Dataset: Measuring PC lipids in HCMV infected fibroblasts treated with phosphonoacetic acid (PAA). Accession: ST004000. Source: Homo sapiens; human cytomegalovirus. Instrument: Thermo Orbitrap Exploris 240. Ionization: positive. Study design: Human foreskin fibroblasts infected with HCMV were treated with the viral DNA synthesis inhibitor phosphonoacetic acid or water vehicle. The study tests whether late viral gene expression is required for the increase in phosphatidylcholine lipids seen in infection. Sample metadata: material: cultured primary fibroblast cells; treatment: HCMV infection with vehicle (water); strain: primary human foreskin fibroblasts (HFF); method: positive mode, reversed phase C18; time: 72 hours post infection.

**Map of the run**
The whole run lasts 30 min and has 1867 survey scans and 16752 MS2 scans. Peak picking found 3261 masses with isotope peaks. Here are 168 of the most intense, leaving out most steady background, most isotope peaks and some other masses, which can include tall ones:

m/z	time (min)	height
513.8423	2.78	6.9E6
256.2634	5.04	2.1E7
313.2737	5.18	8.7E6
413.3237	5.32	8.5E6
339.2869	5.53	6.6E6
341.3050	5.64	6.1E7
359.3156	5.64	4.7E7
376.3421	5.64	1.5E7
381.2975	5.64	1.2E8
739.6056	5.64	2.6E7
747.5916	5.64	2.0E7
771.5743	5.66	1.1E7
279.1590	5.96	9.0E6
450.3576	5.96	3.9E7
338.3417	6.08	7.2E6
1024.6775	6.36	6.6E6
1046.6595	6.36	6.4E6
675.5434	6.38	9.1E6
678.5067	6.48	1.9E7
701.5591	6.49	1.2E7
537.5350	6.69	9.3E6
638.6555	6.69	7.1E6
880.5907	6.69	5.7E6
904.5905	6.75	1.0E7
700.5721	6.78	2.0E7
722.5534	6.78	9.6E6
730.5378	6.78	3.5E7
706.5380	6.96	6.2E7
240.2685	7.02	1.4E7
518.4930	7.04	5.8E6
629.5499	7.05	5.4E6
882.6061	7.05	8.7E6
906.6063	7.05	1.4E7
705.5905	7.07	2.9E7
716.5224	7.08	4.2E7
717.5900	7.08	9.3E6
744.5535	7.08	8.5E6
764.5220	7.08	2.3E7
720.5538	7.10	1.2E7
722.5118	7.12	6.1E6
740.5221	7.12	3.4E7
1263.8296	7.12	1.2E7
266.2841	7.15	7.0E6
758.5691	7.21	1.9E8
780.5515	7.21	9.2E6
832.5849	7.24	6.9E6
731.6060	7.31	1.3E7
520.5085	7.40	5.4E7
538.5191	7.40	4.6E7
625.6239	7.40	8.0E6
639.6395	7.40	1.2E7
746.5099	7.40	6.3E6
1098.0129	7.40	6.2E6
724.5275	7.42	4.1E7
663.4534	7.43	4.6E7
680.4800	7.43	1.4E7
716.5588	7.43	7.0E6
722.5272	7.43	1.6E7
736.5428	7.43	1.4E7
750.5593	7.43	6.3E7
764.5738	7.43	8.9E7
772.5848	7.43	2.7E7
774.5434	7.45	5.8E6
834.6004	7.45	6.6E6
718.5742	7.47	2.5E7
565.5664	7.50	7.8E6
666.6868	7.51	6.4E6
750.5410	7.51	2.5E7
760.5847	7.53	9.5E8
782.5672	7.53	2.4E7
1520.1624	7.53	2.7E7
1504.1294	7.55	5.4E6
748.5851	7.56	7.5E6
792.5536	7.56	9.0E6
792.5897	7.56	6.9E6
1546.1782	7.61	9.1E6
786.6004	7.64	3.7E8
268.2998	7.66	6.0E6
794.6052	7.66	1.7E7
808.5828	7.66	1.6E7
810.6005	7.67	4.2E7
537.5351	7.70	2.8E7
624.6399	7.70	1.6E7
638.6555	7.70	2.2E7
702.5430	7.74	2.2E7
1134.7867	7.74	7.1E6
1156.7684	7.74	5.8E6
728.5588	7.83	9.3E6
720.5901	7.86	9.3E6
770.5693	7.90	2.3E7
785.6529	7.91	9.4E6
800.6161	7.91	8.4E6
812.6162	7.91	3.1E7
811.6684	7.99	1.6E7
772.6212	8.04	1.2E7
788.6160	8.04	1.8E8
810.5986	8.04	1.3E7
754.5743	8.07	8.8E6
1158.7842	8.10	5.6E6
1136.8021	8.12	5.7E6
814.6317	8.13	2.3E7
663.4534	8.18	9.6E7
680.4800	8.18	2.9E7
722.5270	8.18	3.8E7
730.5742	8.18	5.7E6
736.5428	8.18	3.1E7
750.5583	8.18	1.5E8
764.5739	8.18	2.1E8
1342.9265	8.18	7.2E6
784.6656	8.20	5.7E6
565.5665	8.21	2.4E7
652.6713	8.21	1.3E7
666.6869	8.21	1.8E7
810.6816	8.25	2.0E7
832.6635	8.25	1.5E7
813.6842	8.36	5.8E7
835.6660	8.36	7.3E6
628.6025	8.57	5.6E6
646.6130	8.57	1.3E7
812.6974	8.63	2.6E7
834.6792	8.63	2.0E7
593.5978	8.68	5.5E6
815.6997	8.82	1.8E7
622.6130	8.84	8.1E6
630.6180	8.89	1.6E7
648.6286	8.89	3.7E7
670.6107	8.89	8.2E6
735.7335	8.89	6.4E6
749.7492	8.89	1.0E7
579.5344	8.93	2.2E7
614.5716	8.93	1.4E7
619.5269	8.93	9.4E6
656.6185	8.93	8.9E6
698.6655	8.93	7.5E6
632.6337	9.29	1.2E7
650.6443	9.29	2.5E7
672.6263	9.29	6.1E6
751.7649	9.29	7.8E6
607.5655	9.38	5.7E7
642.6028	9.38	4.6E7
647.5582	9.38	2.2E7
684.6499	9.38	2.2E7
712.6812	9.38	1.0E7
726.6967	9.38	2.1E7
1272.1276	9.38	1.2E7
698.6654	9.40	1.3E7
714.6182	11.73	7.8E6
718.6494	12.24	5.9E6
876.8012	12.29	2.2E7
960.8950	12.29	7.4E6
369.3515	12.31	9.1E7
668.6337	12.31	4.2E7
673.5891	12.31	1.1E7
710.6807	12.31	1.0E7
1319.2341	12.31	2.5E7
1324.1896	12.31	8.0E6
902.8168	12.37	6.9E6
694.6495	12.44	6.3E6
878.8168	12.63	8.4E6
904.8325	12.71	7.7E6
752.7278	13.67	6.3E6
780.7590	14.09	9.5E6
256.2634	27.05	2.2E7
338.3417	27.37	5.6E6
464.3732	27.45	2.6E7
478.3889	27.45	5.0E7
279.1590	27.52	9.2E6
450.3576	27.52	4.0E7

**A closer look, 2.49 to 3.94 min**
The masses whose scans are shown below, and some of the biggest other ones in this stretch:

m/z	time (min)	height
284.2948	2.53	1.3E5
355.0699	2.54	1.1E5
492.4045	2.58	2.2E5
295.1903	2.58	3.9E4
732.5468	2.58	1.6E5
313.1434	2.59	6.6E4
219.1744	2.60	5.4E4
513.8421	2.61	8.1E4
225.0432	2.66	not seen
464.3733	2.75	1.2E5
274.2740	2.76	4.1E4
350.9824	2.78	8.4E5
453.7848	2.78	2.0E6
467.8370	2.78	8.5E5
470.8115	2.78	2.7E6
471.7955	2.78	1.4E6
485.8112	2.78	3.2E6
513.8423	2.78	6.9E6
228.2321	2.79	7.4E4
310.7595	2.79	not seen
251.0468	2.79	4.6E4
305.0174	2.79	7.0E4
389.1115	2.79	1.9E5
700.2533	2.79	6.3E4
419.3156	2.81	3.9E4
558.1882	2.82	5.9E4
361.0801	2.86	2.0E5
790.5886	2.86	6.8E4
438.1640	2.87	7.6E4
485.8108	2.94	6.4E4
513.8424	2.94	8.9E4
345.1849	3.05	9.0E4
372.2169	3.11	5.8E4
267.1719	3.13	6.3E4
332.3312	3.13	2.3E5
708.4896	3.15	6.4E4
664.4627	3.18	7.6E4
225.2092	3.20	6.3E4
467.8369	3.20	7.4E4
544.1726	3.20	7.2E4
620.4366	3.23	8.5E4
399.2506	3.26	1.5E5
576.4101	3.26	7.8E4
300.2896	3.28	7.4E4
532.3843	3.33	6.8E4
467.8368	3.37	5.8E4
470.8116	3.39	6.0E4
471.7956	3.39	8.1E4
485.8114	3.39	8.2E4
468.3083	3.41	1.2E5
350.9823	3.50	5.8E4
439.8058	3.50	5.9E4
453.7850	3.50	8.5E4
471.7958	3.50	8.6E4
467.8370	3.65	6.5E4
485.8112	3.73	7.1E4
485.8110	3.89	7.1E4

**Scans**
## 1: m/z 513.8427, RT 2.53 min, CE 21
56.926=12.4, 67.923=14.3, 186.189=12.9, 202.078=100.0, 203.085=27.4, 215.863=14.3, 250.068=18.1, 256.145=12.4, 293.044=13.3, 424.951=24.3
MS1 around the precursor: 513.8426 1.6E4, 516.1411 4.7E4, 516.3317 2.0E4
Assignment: Likely inorganic or metal-containing ion. A better scan would help confirm this. (p = 0.78)

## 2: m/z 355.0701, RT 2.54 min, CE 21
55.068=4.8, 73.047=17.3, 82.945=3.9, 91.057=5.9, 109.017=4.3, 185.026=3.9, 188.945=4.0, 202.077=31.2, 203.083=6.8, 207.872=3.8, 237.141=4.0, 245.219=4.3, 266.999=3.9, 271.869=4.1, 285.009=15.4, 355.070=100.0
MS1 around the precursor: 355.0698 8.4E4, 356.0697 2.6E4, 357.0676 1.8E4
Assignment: Likely siloxane background ion. (p = 0.95)

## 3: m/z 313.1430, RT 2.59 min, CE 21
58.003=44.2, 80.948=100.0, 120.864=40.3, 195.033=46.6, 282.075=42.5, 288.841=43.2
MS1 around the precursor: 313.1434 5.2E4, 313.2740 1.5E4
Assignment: Tentative composition C19H21O4+. A better scan would help confirm this. Some main peaks are unassigned, so the spectrum may be mixed.

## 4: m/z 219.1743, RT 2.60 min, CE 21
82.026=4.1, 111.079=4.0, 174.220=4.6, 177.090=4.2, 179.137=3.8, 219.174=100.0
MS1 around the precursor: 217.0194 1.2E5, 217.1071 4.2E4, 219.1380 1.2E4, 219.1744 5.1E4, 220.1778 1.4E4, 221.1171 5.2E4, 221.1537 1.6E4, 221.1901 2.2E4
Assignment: Tentative composition C15H23O+.

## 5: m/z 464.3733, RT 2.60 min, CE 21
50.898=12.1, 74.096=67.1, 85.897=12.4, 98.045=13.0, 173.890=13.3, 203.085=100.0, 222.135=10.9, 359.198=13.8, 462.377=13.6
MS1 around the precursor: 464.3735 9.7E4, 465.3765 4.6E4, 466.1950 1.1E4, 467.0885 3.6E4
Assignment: Tentative composition C28H50NO4+.

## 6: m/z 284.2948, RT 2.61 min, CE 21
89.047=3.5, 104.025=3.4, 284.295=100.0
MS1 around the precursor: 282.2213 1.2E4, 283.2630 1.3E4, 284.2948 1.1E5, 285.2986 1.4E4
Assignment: Tentative composition C18H38NO+. A better scan would help confirm this.

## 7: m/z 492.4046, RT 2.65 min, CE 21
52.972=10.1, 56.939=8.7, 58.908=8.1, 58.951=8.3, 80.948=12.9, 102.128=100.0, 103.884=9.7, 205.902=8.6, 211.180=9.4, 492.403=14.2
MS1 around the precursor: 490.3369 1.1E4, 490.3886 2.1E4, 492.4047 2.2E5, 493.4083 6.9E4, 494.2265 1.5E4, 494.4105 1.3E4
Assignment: Tentative composition C30H54NO4+. A better scan would help confirm this. (p = 0.80).
Assigned peaks:
  102.128: C6H16N+
  492.403: C30H54NO4+ precursor

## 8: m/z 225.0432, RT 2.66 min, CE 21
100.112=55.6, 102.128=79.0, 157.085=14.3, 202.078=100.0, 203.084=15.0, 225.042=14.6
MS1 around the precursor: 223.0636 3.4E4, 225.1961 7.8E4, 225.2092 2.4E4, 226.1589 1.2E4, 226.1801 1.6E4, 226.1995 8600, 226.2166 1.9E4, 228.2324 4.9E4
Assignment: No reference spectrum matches. Formula: undetermined.

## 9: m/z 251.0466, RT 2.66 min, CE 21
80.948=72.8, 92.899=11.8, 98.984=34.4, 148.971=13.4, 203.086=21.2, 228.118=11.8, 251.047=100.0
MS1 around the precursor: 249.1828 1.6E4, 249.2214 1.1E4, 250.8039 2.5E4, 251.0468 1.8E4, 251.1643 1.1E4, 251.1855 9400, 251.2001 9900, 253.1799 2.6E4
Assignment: Likely inorganic or metal-containing ion. (p = 0.65) The spectrum may be mixed.

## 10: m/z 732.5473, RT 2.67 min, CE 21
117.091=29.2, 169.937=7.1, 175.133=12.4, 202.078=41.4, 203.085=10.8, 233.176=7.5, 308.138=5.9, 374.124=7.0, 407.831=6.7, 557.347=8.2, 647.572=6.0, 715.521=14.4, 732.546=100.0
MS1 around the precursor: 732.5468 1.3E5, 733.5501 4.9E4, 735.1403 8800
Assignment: [M+NH4]+ of C36H74O13; best candidate, uncertain: PPG (12), CC(O)COC(C)COC(C)COC(C)COC(C)COC(C)COC(C)COC(C)COC(C)COC(C)COC(C)COC(C)CO. (p = 0.51).
Structure candidates for C36H74O13 [M+NH4]+, most likely first:
  0.51 PPG (12), CC(O)COC(C)COC(C)COC(C)COC(C)COC(C)COC(C)COC(C)COC(C)COC(C)COC(C)COC(C)CO
  0.49 not listed
Assigned peaks:
  117.091: C6H13O2+
  175.133: C9H19O3+
  202.078: C16H10+•
  203.085: C16H11+
  233.176: C12H25O4+
  715.521: C36H75O13+ (NH3 lost)
  732.546: C36H78NO13+ precursor

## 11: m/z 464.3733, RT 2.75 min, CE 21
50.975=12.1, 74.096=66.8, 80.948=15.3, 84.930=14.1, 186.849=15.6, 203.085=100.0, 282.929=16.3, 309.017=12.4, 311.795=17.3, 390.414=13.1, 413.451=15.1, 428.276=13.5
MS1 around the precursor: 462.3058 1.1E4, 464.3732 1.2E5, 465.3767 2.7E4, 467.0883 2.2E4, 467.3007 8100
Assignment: Tentative composition C28H50NO4+.

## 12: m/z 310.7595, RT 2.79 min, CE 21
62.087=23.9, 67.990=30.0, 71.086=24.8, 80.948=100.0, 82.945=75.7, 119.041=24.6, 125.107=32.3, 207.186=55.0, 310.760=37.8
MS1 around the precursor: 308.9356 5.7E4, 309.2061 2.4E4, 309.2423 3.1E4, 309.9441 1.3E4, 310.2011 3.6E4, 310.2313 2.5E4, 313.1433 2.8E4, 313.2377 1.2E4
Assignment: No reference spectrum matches. Formula: undetermined.

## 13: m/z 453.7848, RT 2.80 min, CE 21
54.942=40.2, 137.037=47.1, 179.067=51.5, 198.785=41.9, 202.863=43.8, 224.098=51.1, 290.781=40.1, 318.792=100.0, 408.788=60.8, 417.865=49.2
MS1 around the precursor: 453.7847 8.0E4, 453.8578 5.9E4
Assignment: Likely inorganic or metal-containing ion. (p = 0.65)

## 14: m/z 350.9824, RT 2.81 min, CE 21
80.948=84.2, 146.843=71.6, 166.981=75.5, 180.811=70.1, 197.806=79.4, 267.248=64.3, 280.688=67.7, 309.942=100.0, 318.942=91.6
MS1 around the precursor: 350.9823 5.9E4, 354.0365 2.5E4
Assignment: Likely inorganic or metal-containing ion. (p = 0.65)

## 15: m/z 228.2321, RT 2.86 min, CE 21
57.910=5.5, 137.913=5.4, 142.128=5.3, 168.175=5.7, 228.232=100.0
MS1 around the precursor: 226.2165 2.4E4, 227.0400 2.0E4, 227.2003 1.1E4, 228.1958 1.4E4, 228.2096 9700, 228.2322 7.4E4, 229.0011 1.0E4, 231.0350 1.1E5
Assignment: C14H30NO+; most likely C14H29NO as [M+H]+. No structure assigned.

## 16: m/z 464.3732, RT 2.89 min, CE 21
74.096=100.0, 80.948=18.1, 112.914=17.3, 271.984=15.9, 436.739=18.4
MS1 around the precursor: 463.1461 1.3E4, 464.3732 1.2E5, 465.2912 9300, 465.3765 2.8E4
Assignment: Tentative composition C28H50NO4+. (p = 0.52).
Assigned peaks:
  74.096: C4H12N+

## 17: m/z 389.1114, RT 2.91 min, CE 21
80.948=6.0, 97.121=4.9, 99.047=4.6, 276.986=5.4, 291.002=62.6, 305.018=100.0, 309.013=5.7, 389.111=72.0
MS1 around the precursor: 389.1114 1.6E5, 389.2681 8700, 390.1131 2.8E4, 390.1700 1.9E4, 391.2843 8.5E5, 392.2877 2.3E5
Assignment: Likely metal adduct ion. (p = 0.75)

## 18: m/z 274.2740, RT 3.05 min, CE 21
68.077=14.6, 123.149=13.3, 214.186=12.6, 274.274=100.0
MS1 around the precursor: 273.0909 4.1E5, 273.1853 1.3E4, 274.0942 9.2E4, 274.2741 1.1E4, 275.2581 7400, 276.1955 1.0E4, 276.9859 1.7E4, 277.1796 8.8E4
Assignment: Tentative composition C16H36NO2+. The spectrum may be mixed.

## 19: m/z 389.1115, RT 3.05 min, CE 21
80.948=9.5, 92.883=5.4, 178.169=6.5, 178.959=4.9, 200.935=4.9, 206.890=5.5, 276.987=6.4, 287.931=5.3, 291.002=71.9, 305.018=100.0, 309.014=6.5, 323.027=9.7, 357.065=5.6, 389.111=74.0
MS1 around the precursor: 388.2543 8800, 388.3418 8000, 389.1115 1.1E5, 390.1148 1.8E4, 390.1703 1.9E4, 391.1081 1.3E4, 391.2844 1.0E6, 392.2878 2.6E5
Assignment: Likely metal adduct ion. (p = 0.75)

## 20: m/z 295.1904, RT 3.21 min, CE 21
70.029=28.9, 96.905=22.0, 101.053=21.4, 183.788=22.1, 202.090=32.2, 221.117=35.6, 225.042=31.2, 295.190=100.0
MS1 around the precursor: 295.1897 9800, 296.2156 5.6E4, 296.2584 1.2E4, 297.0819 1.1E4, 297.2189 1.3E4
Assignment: Tentative composition C17H27O4+. This ion alone may not settle the call.

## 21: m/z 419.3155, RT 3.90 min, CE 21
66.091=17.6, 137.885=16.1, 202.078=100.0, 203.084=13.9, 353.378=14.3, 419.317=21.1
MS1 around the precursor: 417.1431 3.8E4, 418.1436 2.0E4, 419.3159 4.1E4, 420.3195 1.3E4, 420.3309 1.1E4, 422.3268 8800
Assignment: Tentative composition C26H43O4+.

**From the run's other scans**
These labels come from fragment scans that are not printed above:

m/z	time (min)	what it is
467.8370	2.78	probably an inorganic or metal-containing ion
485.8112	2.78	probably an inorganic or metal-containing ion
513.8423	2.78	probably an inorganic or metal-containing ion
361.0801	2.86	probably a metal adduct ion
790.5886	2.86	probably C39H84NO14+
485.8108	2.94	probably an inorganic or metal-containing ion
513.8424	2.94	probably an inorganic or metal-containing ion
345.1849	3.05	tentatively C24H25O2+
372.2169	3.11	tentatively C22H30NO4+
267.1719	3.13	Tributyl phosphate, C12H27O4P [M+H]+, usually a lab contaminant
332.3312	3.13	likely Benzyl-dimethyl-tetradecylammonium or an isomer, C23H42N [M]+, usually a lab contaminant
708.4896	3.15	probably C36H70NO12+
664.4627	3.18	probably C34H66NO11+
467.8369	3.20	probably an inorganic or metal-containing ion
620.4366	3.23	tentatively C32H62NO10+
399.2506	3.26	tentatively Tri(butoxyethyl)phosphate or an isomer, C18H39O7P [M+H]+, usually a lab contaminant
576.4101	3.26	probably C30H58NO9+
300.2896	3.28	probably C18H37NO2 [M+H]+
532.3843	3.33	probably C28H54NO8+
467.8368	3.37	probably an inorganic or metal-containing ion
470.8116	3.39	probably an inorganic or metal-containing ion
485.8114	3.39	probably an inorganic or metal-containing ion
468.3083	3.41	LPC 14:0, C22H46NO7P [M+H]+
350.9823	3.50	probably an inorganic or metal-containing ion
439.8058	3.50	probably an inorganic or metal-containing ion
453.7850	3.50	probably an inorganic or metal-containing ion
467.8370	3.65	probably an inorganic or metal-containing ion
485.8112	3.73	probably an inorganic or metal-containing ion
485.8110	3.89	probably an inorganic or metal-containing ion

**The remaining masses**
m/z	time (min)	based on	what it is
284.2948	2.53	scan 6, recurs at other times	tentatively C18H38NO+ (perhaps background, or a peak's tail)
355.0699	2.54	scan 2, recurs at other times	probably a siloxane background ion (perhaps background, or a peak's tail)
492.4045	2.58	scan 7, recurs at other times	tentatively C30H54NO4+ (perhaps background, or a peak's tail)
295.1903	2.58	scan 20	tentatively C17H27O4+
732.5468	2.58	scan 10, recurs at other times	tentatively PPG (12), C36H74O13 [M+NH4]+, usually a lab contaminant (perhaps background, or a peak's tail)
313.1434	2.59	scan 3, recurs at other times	tentatively C19H21O4+ (the spectrum may be mixed) (perhaps background, or a peak's tail)
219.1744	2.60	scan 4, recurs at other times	tentatively C15H23O+ (perhaps background, or a peak's tail)
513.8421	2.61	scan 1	probably an inorganic or metal-containing ion
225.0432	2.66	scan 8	unlabelled
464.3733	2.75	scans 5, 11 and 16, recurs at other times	tentatively C28H50NO4+ (perhaps background, or a peak's tail)
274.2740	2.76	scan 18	tentatively C16H36NO2+ (the spectrum may be mixed)
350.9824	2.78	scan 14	probably an inorganic or metal-containing ion
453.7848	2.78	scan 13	probably an inorganic or metal-containing ion
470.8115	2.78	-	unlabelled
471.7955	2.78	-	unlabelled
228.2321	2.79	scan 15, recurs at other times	probably C14H29NO [M+H]+ (perhaps background, or a peak's tail)
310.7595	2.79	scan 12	unlabelled
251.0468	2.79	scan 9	probably an inorganic or metal-containing ion
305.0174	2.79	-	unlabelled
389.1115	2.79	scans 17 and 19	probably a metal adduct ion
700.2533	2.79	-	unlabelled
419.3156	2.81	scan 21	tentatively C26H43O4+
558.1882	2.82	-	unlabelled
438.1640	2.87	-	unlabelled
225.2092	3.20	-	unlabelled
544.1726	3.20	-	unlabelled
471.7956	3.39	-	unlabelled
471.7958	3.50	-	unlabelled